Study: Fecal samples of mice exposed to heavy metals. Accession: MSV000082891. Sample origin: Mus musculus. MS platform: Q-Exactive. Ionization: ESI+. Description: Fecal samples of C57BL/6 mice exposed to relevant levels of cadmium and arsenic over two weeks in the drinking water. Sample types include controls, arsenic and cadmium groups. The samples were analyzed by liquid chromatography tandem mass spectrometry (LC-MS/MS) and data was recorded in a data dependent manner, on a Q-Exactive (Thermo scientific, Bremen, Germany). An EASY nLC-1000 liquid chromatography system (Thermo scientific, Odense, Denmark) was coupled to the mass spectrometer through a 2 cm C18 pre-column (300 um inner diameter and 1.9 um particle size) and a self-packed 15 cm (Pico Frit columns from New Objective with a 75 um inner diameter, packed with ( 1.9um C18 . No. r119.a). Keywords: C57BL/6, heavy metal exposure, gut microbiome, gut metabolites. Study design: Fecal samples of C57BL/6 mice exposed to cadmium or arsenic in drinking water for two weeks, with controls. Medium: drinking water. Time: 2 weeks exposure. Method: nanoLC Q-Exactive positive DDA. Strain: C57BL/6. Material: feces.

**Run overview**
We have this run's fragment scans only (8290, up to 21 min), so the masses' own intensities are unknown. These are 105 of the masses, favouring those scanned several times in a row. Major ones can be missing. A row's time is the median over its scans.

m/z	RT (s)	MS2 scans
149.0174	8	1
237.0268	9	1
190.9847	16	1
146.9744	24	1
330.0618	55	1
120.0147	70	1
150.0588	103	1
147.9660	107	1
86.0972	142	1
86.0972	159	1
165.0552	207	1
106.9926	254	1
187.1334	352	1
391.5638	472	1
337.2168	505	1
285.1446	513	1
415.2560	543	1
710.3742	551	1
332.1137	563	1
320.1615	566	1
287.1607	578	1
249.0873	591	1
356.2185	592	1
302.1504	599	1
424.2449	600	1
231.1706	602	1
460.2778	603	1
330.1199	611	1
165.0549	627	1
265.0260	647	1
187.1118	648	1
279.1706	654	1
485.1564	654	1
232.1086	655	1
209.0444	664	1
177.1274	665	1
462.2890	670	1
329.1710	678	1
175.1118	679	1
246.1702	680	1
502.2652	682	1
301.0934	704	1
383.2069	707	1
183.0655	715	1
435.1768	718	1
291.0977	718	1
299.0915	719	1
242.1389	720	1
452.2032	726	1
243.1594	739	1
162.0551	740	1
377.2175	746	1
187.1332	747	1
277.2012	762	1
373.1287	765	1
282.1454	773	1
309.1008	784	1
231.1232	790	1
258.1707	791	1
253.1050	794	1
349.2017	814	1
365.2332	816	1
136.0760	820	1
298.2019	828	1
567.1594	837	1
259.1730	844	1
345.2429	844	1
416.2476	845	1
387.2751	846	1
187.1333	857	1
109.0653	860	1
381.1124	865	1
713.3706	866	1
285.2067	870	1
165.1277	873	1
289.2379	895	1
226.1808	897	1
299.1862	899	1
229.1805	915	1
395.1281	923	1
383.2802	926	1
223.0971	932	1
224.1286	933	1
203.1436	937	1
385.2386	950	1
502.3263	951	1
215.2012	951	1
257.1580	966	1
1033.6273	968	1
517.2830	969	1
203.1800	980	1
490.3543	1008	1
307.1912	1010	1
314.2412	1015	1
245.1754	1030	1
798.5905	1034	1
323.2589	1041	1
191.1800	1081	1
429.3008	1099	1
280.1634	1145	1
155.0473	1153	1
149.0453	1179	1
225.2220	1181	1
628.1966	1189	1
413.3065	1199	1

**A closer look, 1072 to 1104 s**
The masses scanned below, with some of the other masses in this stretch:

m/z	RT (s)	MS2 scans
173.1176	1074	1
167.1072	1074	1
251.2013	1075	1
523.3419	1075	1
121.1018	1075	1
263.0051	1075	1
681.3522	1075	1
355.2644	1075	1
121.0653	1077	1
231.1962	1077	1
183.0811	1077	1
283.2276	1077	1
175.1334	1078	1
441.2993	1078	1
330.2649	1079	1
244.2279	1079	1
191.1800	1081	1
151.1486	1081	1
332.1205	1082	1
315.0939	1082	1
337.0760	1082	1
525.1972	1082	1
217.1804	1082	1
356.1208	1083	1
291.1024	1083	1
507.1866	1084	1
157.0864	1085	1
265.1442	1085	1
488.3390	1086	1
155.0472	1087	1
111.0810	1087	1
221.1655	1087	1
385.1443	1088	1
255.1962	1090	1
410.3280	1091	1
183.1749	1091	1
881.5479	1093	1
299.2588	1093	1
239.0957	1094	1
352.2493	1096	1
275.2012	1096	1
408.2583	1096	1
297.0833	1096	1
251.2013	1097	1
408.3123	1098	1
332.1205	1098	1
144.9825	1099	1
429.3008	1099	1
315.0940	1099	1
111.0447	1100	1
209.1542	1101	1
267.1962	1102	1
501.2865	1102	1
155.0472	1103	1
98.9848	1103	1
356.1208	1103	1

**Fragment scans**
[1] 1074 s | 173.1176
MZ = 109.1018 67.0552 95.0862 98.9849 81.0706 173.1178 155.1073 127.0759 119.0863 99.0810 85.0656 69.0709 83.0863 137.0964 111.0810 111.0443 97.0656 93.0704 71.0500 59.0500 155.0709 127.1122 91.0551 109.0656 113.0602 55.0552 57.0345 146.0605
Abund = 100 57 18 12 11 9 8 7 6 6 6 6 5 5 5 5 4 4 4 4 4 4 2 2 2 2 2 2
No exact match. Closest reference: FA 9:2 ([M+H]+ 155.1067), shifted by +18.0106 (+H2O). Ion formula C9H17O3+. Likely change: water added: a hydrated form, or a less dehydrated ion of the same compound. The link is tentative.
Fragment ions: 55.0552 C4H7+; 57.0345 C3H5O+; 59.0500 C3H7O+; 67.0552 C5H7+; 69.0709 C5H9+; 71.0500 C4H7O+; 81.0706 C6H9+ loss of C3H8O3; 83.0863 C6H11+ loss of C3H6O3; 85.0656 C5H9O+ loss of C4H8O2; 91.0551 C7H7+; 93.0704 C7H9+; 95.0862 C7H11+ loss of C2H6O3; 97.0656 C6H9O+ loss of C3H8O2; 99.0810 C6H11O+ loss of C3H6O2; 109.0656 C7H9O+; 109.1018 C8H13+ loss of CH2O2 + H2O; 111.0810 C7H11O+ loss of C2H6O2; 113.0602 C6H9O2+ loss of C3H8O; 119.0863 C9H11+ loss of 3 H2O; 127.0759 C7H11O2+ loss of C2H6O; 127.1122 C8H15O+ loss of CH2O2; 137.0964 C9H13O+ loss of 2 H2O; 155.1073 C9H15O2+ loss of H2O; 173.1178 precursor

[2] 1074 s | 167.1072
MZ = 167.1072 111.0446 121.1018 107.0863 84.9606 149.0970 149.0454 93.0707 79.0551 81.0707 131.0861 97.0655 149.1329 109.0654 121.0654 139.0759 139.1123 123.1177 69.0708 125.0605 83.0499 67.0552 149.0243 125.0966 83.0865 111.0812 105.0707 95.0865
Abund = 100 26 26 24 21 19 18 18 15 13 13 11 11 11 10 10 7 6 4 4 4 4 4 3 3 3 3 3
The ion is C10H15O2+. Confidence 1.00.
Fragment ions: 67.0552 C5H7+; 69.0708 C5H9+ loss of C5H6O2; 79.0551 C6H7+ loss of C4H8O2; 81.0707 C6H9+ loss of C4H6O2; 83.0499 C5H7O+ loss of C5H8O; 83.0865 C6H11+ loss of C4H4O2; 93.0707 C7H9+ loss of C3H6O2; 95.0865 C7H11+ loss of C3H4O2; 97.0655 C6H9O+ loss of C4H6O; 105.0707 C8H9+ loss of C2H6O2; 107.0863 C8H11+ loss of C2H4O2; 109.0654 C7H9O+ loss of C3H6O; 111.0446 C6H7O2+ loss of C4H8; 111.0812 C7H11O+ loss of C3H4O; 121.0654 C8H9O+ loss of C2H6O; 121.1018 C9H13+ loss of CH2O2; 123.1177 C9H15+ loss of CO2; 125.0605 C7H9O2+ loss of C3H6; 125.0966 C8H13O+ loss of C2H2O; 131.0861 C10H11+ loss of 2 H2O; 139.0759 C8H11O2+ loss of C2H4; 139.1123 C9H15O+ loss of CO; 149.0970 C10H13O+ loss of H2O; 167.1072 precursor

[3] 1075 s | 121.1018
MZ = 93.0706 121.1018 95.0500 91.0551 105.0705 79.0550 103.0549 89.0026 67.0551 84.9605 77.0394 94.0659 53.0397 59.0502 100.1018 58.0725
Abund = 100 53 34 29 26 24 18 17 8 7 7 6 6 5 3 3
The ion is C9H13+. Confidence 1.00.
Fragment ions: 53.0397 C4H5+ loss of C5H8; 67.0551 C5H7+ loss of C4H6; 77.0394 C6H5+ loss of C3H8; 79.0550 C6H7+ loss of C3H6; 91.0551 C7H7+ loss of C2H6; 93.0706 C7H9+ loss of C2H4; 105.0705 C8H9+ loss of CH4; 121.1018 precursor
Structure candidates for C9H14O [M+H-H2O]+, most likely first: 2-methylocta-3,5,7-trien-2-ol, C=CC=CC=CC(C)(C)O, p=6%; nona-3,5,7-trien-2-ol, CC=CC=CC=CC(C)O, p=6%; 2,6-dimethylhept-5-en-3-yn-2-ol, CC(C)=CC#CC(C)(C)O, p=4%; other, p=84%

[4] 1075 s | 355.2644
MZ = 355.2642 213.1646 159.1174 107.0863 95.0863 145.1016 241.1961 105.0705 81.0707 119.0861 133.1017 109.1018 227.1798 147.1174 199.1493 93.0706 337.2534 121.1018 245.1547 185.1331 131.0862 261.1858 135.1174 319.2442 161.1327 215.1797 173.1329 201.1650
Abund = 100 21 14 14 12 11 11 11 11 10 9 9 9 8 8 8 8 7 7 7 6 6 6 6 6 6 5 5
The ion is C24H35O2+. Confidence 1.00.
Fragment ions: 81.0707 C6H9+; 93.0706 C7H9+; 95.0863 C7H11+; 105.0705 C8H9+; 107.0863 C8H11+; 109.1018 C8H13+; 119.0861 C9H11+; 121.1018 C9H13+; 131.0862 C10H11+; 133.1017 C10H13+; 135.1174 C10H15+; 145.1016 C11H13+; 147.1174 C11H15+; 159.1174 C12H15+; 161.1327 C12H17+; 173.1329 C13H17+; 185.1331 C14H17+; 199.1493 C15H19+; 201.1650 C15H21+; 213.1646 C16H21+; 215.1797 C16H23+; 227.1798 C17H23+; 241.1961 C18H25+; 245.1547 C16H21O2+; 261.1858 C17H25O2+ loss of C7H10; 319.2442 C24H31+ loss of 2 H2O; 337.2534 C24H33O+ loss of H2O; 355.2642 precursor

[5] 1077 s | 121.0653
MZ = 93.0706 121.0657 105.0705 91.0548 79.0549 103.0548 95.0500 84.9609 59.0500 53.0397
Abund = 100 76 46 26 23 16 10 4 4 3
The ion is C8H9O+. Confidence 1.00.
Fragment ions: 79.0549 C6H7+ loss of C2H2O; 91.0548 C7H7+ loss of CH2O; 93.0706 C7H9+ loss of CO; 95.0500 C6H7O+ loss of C2H2; 103.0548 C8H7+ loss of H2O; 121.0657 precursor

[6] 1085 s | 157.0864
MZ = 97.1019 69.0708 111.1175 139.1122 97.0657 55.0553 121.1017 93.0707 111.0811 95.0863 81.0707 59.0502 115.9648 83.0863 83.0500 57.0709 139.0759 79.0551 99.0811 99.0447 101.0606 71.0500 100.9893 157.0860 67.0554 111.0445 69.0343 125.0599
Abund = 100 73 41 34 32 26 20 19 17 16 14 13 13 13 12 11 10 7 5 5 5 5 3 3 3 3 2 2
Likely formula C8H12O3 ([M+H]+, ion C8H13O3+). Confidence 0.74.
Fragment ions: 55.0553 C4H7+; 57.0709 C4H9+; 59.0502 C3H7O+ loss of C5H6O2; 69.0708 C5H9+ loss of C3H4O3; 71.0500 C4H7O+ loss of C4H6O2; 79.0551 C6H7+ loss of C2H6O3; 81.0707 C6H9+ loss of C2H4O3; 83.0500 C5H7O+ loss of C3H6O2; 83.0863 C6H11+ loss of C2H2O3; 93.0707 C7H9+ loss of CH2O2 + H2O; 95.0863 C7H11+ loss of CH2O3; 97.0657 C6H9O+ loss of C2H4O2; 99.0447 C5H7O2+ loss of C3H6O; 99.0811 C6H11O+ loss of C2H2O2; 101.0606 C5H9O2+ loss of C3H4O; 111.0811 C7H11O+ loss of CH2O2; 139.0759 C8H11O2+ loss of H2O; 157.0860 precursor

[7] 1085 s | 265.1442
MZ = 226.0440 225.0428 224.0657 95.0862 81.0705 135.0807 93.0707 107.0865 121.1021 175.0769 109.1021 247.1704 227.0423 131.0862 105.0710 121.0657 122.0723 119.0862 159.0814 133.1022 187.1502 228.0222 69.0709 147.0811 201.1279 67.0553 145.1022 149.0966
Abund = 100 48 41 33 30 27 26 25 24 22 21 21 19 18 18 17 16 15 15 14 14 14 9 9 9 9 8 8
The ion is C15H21O4+. Confidence 0.97.
Fragment ions: 67.0553 C5H7+; 69.0709 C5H9+; 81.0705 C6H9+; 93.0707 C7H9+; 95.0862 C7H11+; 105.0710 C8H9+; 107.0865 C8H11+; 109.1021 C8H13+; 119.0862 C9H11+; 121.0657 C8H9O+; 121.1021 C9H13+; 131.0862 C10H11+; 133.1022 C10H13+; 135.0807 C9H11O+; 145.1022 C11H13+; 147.0811 C10H11O+; 149.0966 C10H13O+; 159.0814 C11H11O+; 175.0769 C11H11O2+ loss of C4H10O2; 187.1502 C14H19+ loss of CH2O4; 201.1279 C14H17O+ loss of CH2O2 + H2O
Structure candidates for C15H20O4 [M+H]+, most likely first: CC1=CCCC(C)C(=O)C=C2C(C)C(=O)OC2(O)C1, p=14%; other, p=86%

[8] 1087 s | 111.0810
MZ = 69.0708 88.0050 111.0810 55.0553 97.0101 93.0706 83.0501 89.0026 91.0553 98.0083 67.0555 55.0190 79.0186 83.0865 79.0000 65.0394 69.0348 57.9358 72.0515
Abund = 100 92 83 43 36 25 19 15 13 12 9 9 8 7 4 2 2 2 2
Likely formula C7H10O ([M+H]+, ion C7H11O+). Confidence 0.76.
Fragment ions: 55.0190 C3H3O+ loss of C4H8; 55.0553 C4H7+ loss of C3H4O; 67.0555 C5H7+ loss of C2H4O; 69.0708 C5H9+ loss of C2H2O; 83.0501 C5H7O+ loss of C2H4; 83.0865 C6H11+ loss of CO; 93.0706 C7H9+ loss of H2O; 111.0810 precursor

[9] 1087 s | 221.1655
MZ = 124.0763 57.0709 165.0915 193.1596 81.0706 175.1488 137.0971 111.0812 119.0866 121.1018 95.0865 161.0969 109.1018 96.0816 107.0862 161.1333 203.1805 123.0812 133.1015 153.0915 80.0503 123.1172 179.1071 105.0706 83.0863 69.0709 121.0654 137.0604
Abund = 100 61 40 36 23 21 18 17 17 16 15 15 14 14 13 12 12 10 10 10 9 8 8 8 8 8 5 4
By mass alone: 161.1333 C12H17+, 137.0971 C9H13O+, 133.1015 C10H13+, 123.1172 C9H15+, 123.0812 C8H11O+, 121.1018 C9H13+, 119.0866 C9H11+, 111.0812 C7H11O+, 109.1018 C8H13+, 107.0862 C8H11+, 105.0706 C8H9+, 96.0816 C6H10N+, 95.0865 C7H11+, 83.0863 C6H11+, 81.0706 C6H9+, 80.0503 C5H6N+, 69.0709 C5H9+, 57.0709 C4H9+.

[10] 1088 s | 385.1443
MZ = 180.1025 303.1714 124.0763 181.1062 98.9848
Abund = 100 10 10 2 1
Ranked ion formulas (unconfirmed): C17H25N2O6S+ 0.25.

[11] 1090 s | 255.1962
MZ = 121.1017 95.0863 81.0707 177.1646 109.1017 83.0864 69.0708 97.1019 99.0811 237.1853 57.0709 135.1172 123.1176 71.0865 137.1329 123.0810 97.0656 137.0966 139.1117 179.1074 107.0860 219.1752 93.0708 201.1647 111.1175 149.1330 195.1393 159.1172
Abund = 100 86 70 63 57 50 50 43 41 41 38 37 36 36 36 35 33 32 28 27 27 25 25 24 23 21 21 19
Tentatively 14-methoxy-14-oxotetradecanoic acid, COC(=O)CCCCCCCCCCCCC(=O)O or a related isomer (C15H28O4, [M+H-H2O]+). Confidence 0.51.
Fragment ions: 57.0709 C4H9+; 69.0708 C5H9+; 71.0865 C5H11+; 81.0707 C6H9+; 83.0864 C6H11+; 93.0708 C7H9+; 95.0863 C7H11+; 97.0656 C6H9O+; 97.1019 C7H13+; 99.0811 C6H11O+; 107.0860 C8H11+; 109.1017 C8H13+; 111.1175 C8H15+; 121.1017 C9H13+; 123.0810 C8H11O+; 123.1176 C9H15+; 135.1172 C10H15+; 137.0966 C9H13O+; 137.1329 C10H17+; 139.1117 C9H15O+; 149.1330 C11H17+; 159.1172 C12H15+; 177.1646 C13H21+ loss of C2H6O3; 195.1393 C12H19O2+ loss of C3H8O; 201.1647 C15H21+ loss of 3 H2O; 219.1752 C15H23O+ loss of 2 H2O; 237.1853 C15H25O2+ loss of H2O
Structure candidates for C15H28O4 [M+H-H2O]+, most likely first: 14-methoxy-14-oxotetradecanoic acid, COC(=O)CCCCCCCCCCCCC(=O)O, p=37%; other, p=63%

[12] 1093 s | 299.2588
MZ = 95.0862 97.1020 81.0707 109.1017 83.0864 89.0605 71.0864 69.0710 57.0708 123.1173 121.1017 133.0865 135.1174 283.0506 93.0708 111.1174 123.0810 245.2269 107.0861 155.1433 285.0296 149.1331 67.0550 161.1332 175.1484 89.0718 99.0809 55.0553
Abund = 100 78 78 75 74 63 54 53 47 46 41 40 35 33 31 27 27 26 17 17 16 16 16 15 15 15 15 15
Likely formula C18H34O3 ([M+H]+, ion C18H35O3+). Confidence 0.81.
Fragment ions: 55.0553 C4H7+; 57.0708 C4H9+; 67.0550 C5H7+; 69.0710 C5H9+; 71.0864 C5H11+; 81.0707 C6H9+; 83.0864 C6H11+; 93.0708 C7H9+; 95.0862 C7H11+; 97.1020 C7H13+; 99.0809 C6H11O+; 107.0861 C8H11+; 109.1017 C8H13+; 111.1174 C8H15+; 121.1017 C9H13+; 123.0810 C8H11O+; 123.1173 C9H15+; 135.1174 C10H15+; 149.1331 C11H17+; 155.1433 C10H19O+; 161.1332 C12H17+; 245.2269 C18H29+ loss of 3 H2O

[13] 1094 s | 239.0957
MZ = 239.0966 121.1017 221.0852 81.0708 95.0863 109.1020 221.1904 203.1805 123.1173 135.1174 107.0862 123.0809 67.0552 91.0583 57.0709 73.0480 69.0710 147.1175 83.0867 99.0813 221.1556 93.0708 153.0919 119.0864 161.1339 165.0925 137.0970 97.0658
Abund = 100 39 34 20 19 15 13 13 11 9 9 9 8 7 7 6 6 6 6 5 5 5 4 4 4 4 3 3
Likely magnesium adduct ion: MgC11H19O2S+. A better scan would help confirm this. Confidence 0.94.

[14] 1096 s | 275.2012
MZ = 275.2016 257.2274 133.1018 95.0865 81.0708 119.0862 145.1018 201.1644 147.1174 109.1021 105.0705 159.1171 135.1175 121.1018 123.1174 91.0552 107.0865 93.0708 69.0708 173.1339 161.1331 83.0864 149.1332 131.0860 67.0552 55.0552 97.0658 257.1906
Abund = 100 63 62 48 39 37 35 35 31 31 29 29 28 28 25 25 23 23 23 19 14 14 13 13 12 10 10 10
The ion is C18H27O2+. Confidence 1.00. Likely class: Fatty Acyls.
Fragment ions: 55.0552 C4H7+; 67.0552 C5H7+; 69.0708 C5H9+; 81.0708 C6H9+; 83.0864 C6H11+; 91.0552 C7H7+; 93.0708 C7H9+; 95.0865 C7H11+; 97.0658 C6H9O+; 105.0705 C8H9+; 107.0865 C8H11+; 109.1021 C8H13+; 119.0862 C9H11+; 121.1018 C9H13+; 123.1174 C9H15+; 131.0860 C10H11+; 133.1018 C10H13+; 135.1175 C10H15+; 145.1018 C11H13+; 147.1174 C11H15+; 149.1332 C11H17+; 159.1171 C12H15+; 161.1331 C12H17+; 173.1339 C13H17+; 201.1644 C15H21+ loss of C3H6O2; 257.1906 C18H25O+ loss of H2O; 275.2016 precursor

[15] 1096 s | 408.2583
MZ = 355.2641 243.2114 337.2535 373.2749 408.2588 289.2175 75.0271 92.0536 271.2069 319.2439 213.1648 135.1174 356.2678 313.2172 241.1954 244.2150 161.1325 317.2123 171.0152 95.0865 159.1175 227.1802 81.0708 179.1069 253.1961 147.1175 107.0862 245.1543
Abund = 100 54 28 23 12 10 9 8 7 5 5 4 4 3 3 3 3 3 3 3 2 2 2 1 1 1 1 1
Tentative composition C23H38NO3S+. Some main peaks are unassigned, so the spectrum may be mixed.

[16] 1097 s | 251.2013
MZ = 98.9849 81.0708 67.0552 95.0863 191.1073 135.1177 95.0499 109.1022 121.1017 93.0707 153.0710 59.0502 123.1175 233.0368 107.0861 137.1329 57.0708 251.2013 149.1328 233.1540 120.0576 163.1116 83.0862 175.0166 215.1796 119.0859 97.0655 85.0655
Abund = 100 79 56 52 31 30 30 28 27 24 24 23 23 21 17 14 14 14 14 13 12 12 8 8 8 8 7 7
The ion is C16H27O2+. Confidence 1.00.
Fragment ions: 57.0708 C4H9+; 59.0502 C3H7O+; 67.0552 C5H7+; 81.0708 C6H9+; 83.0862 C6H11+; 85.0655 C5H9O+; 93.0707 C7H9+; 95.0499 C6H7O+; 95.0863 C7H11+; 97.0655 C6H9O+; 107.0861 C8H11+; 109.1022 C8H13+; 119.0859 C9H11+; 120.0576 C8H8O+•; 121.1017 C9H13+; 123.1175 C9H15+; 135.1177 C10H15+; 137.1329 C10H17+; 149.1328 C11H17+; 215.1796 C16H23+ loss of 2 H2O; 251.2013 precursor

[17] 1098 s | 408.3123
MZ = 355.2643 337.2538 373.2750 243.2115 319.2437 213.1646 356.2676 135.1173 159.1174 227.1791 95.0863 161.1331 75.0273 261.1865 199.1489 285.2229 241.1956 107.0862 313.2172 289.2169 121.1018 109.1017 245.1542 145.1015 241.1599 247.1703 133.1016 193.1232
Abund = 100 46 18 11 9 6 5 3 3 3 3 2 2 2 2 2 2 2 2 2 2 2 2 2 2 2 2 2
Tentatively 7alpha-hydroxy-3-oxo-5beta-cholan-24-oate, CC(CCC(=O)O)C1CCC2C3C(O)CC4CC(=O)CCC4(C)C3CCC12C or a related isomer (C24H38O4, [M+NH4]+). Confidence 0.67.
Fragment ions: 213.1646 C16H21+; 243.2115 C18H27+; 319.2437 C24H31+; 337.2538 C24H33O+; 355.2643 C24H35O2+ loss of 2 H2O + NH3; 373.2750 C24H37O3+ loss of H2O + NH3

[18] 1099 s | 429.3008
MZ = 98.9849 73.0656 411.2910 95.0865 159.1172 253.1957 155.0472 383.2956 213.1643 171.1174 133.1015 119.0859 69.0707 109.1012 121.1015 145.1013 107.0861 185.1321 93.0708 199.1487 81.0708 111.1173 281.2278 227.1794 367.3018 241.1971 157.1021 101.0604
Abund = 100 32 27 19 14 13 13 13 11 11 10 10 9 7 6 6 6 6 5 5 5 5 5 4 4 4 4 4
The ion is C27H41O4+. Confidence 0.92.
Fragment ions: 69.0707 C5H9+; 73.0656 C4H9O+; 81.0708 C6H9+; 93.0708 C7H9+; 95.0865 C7H11+; 107.0861 C8H11+; 109.1012 C8H13+; 111.1173 C8H15+; 119.0859 C9H11+; 121.1015 C9H13+; 133.1015 C10H13+; 145.1013 C11H13+; 159.1172 C12H15+; 171.1174 C13H15+; 199.1487 C15H19+; 213.1643 C16H21+; 241.1971 C18H25+; 253.1957 C19H25+; 281.2278 C21H29+; 367.3018 C26H39O+ loss of CH2O3; 383.2956 C26H39O2+ loss of CH2O2; 411.2910 C27H39O3+ loss of H2O

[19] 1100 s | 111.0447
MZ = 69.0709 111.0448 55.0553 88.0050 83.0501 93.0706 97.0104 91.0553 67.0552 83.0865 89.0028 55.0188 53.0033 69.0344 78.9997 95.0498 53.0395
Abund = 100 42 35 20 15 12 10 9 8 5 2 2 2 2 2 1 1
Likely formula C6H6O2 ([M+H]+, ion C6H7O2+).

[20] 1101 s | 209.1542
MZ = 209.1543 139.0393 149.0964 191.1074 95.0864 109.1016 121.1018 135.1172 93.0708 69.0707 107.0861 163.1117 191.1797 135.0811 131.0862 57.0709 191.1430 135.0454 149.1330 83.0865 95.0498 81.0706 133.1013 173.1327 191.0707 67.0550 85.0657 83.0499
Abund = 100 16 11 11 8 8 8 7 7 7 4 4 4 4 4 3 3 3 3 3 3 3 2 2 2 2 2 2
The ion is C13H21O2+. Confidence 1.00.
Fragment ions: 57.0709 C4H9+; 67.0550 C5H7+; 69.0707 C5H9+; 81.0706 C6H9+; 83.0499 C5H7O+; 83.0865 C6H11+; 85.0657 C5H9O+; 93.0708 C7H9+; 95.0498 C6H7O+; 95.0864 C7H11+; 107.0861 C8H11+; 109.1016 C8H13+; 121.1018 C9H13+ loss of C4H8O2; 131.0862 C10H11+; 133.1013 C10H13+ loss of C3H8O2; 135.0811 C9H11O+ loss of C4H10O; 135.1172 C10H15+ loss of C3H6O2; 149.0964 C10H13O+ loss of C3H8O; 149.1330 C11H17+ loss of C2H4O2; 163.1117 C11H15O+ loss of C2H6O; 173.1327 C13H17+ loss of 2 H2O; 209.1543 precursor

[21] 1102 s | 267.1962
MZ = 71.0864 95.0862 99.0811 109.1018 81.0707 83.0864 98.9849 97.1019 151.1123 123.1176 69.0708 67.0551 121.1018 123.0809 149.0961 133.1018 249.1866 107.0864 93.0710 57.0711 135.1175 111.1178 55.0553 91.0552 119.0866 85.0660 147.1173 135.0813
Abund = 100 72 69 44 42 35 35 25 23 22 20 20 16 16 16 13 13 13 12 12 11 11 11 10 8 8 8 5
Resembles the [M+H]+ spectrum of FA 18:2;O (m/z 297.2424); the precursor differs by -C2H6. So [M+H]+ of C16H26O3. The scaffold is a hypothesis.
Fragment ions: 55.0553 C4H7+; 57.0711 C4H9+; 67.0551 C5H7+; 69.0708 C5H9+; 71.0864 C5H11+; 81.0707 C6H9+; 83.0864 C6H11+; 91.0552 C7H7+; 93.0710 C7H9+; 95.0862 C7H11+; 97.1019 C7H13+; 99.0811 C6H11O+; 107.0864 C8H11+; 109.1018 C8H13+; 119.0866 C9H11+; 121.1018 C9H13+; 123.0809 C8H11O+; 123.1176 C9H15+; 133.1018 C10H13+; 135.0813 C9H11O+; 135.1175 C10H15+; 147.1173 C11H15+; 151.1123 C10H15O+; 249.1866 C16H25O2+ loss of H2O

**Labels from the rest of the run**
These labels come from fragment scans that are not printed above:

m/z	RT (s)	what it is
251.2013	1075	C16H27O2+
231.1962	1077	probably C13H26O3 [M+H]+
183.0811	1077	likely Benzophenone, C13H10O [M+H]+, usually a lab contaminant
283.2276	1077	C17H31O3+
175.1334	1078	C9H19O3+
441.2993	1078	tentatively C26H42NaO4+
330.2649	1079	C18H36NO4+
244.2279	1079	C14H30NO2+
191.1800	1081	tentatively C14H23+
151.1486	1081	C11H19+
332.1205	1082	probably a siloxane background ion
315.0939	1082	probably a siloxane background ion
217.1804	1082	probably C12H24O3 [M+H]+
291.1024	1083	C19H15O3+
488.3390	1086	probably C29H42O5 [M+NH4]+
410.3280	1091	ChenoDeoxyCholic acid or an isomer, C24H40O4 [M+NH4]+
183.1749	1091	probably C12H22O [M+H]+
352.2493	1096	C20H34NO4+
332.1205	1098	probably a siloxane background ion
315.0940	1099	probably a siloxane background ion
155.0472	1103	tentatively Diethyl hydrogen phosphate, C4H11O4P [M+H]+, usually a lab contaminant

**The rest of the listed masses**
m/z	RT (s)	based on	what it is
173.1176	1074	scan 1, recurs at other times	C9H17O3+ (perhaps background, or a peak's tail)
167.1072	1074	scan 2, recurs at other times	C10H15O2+ (perhaps background, or a peak's tail)
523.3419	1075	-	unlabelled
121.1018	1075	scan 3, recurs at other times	C9H13+ (perhaps background, or a peak's tail)
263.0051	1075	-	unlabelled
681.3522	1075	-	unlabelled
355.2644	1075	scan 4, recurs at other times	C24H35O2+ (perhaps background, or a peak's tail)
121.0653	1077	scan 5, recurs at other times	C8H9O+ (perhaps background, or a peak's tail)
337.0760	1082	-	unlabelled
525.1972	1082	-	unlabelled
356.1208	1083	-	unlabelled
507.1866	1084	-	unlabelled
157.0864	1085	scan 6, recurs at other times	probably C8H12O3 [M+H]+ (perhaps background, or a peak's tail)
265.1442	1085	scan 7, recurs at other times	C15H21O4+ (perhaps background, or a peak's tail)
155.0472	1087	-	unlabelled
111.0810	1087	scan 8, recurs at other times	probably C7H10O [M+H]+ (perhaps background, or a peak's tail)
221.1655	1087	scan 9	unlabelled
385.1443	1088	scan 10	unlabelled
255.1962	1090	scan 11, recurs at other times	tentatively 14-methoxy-14-oxotetradecanoic acid or an isomer, C15H28O4 [M+H-H2O]+ (perhaps background, or a peak's tail)
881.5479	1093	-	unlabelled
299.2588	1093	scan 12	probably C18H34O3 [M+H]+
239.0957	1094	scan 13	probably a magnesium adduct ion
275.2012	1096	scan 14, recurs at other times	C18H27O2+ (perhaps background, or a peak's tail)
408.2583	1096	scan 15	tentatively C23H38NO3S+ (the spectrum may be mixed)
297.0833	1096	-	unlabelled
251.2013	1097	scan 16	C16H27O2+
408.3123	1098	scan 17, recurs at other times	tentatively 7alpha-hydroxy-3-oxo-5beta-cholan-24-oate or an isomer, C24H38O4 [M+NH4]+ (perhaps background, or a peak's tail)
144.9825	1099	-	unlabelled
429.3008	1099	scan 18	C27H41O4+
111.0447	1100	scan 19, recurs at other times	probably C6H6O2 [M+H]+ (perhaps background, or a peak's tail)
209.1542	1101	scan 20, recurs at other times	C13H21O2+ (perhaps background, or a peak's tail)
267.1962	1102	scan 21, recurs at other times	probably C16H26O3 [M+H]+ (perhaps background, or a peak's tail)
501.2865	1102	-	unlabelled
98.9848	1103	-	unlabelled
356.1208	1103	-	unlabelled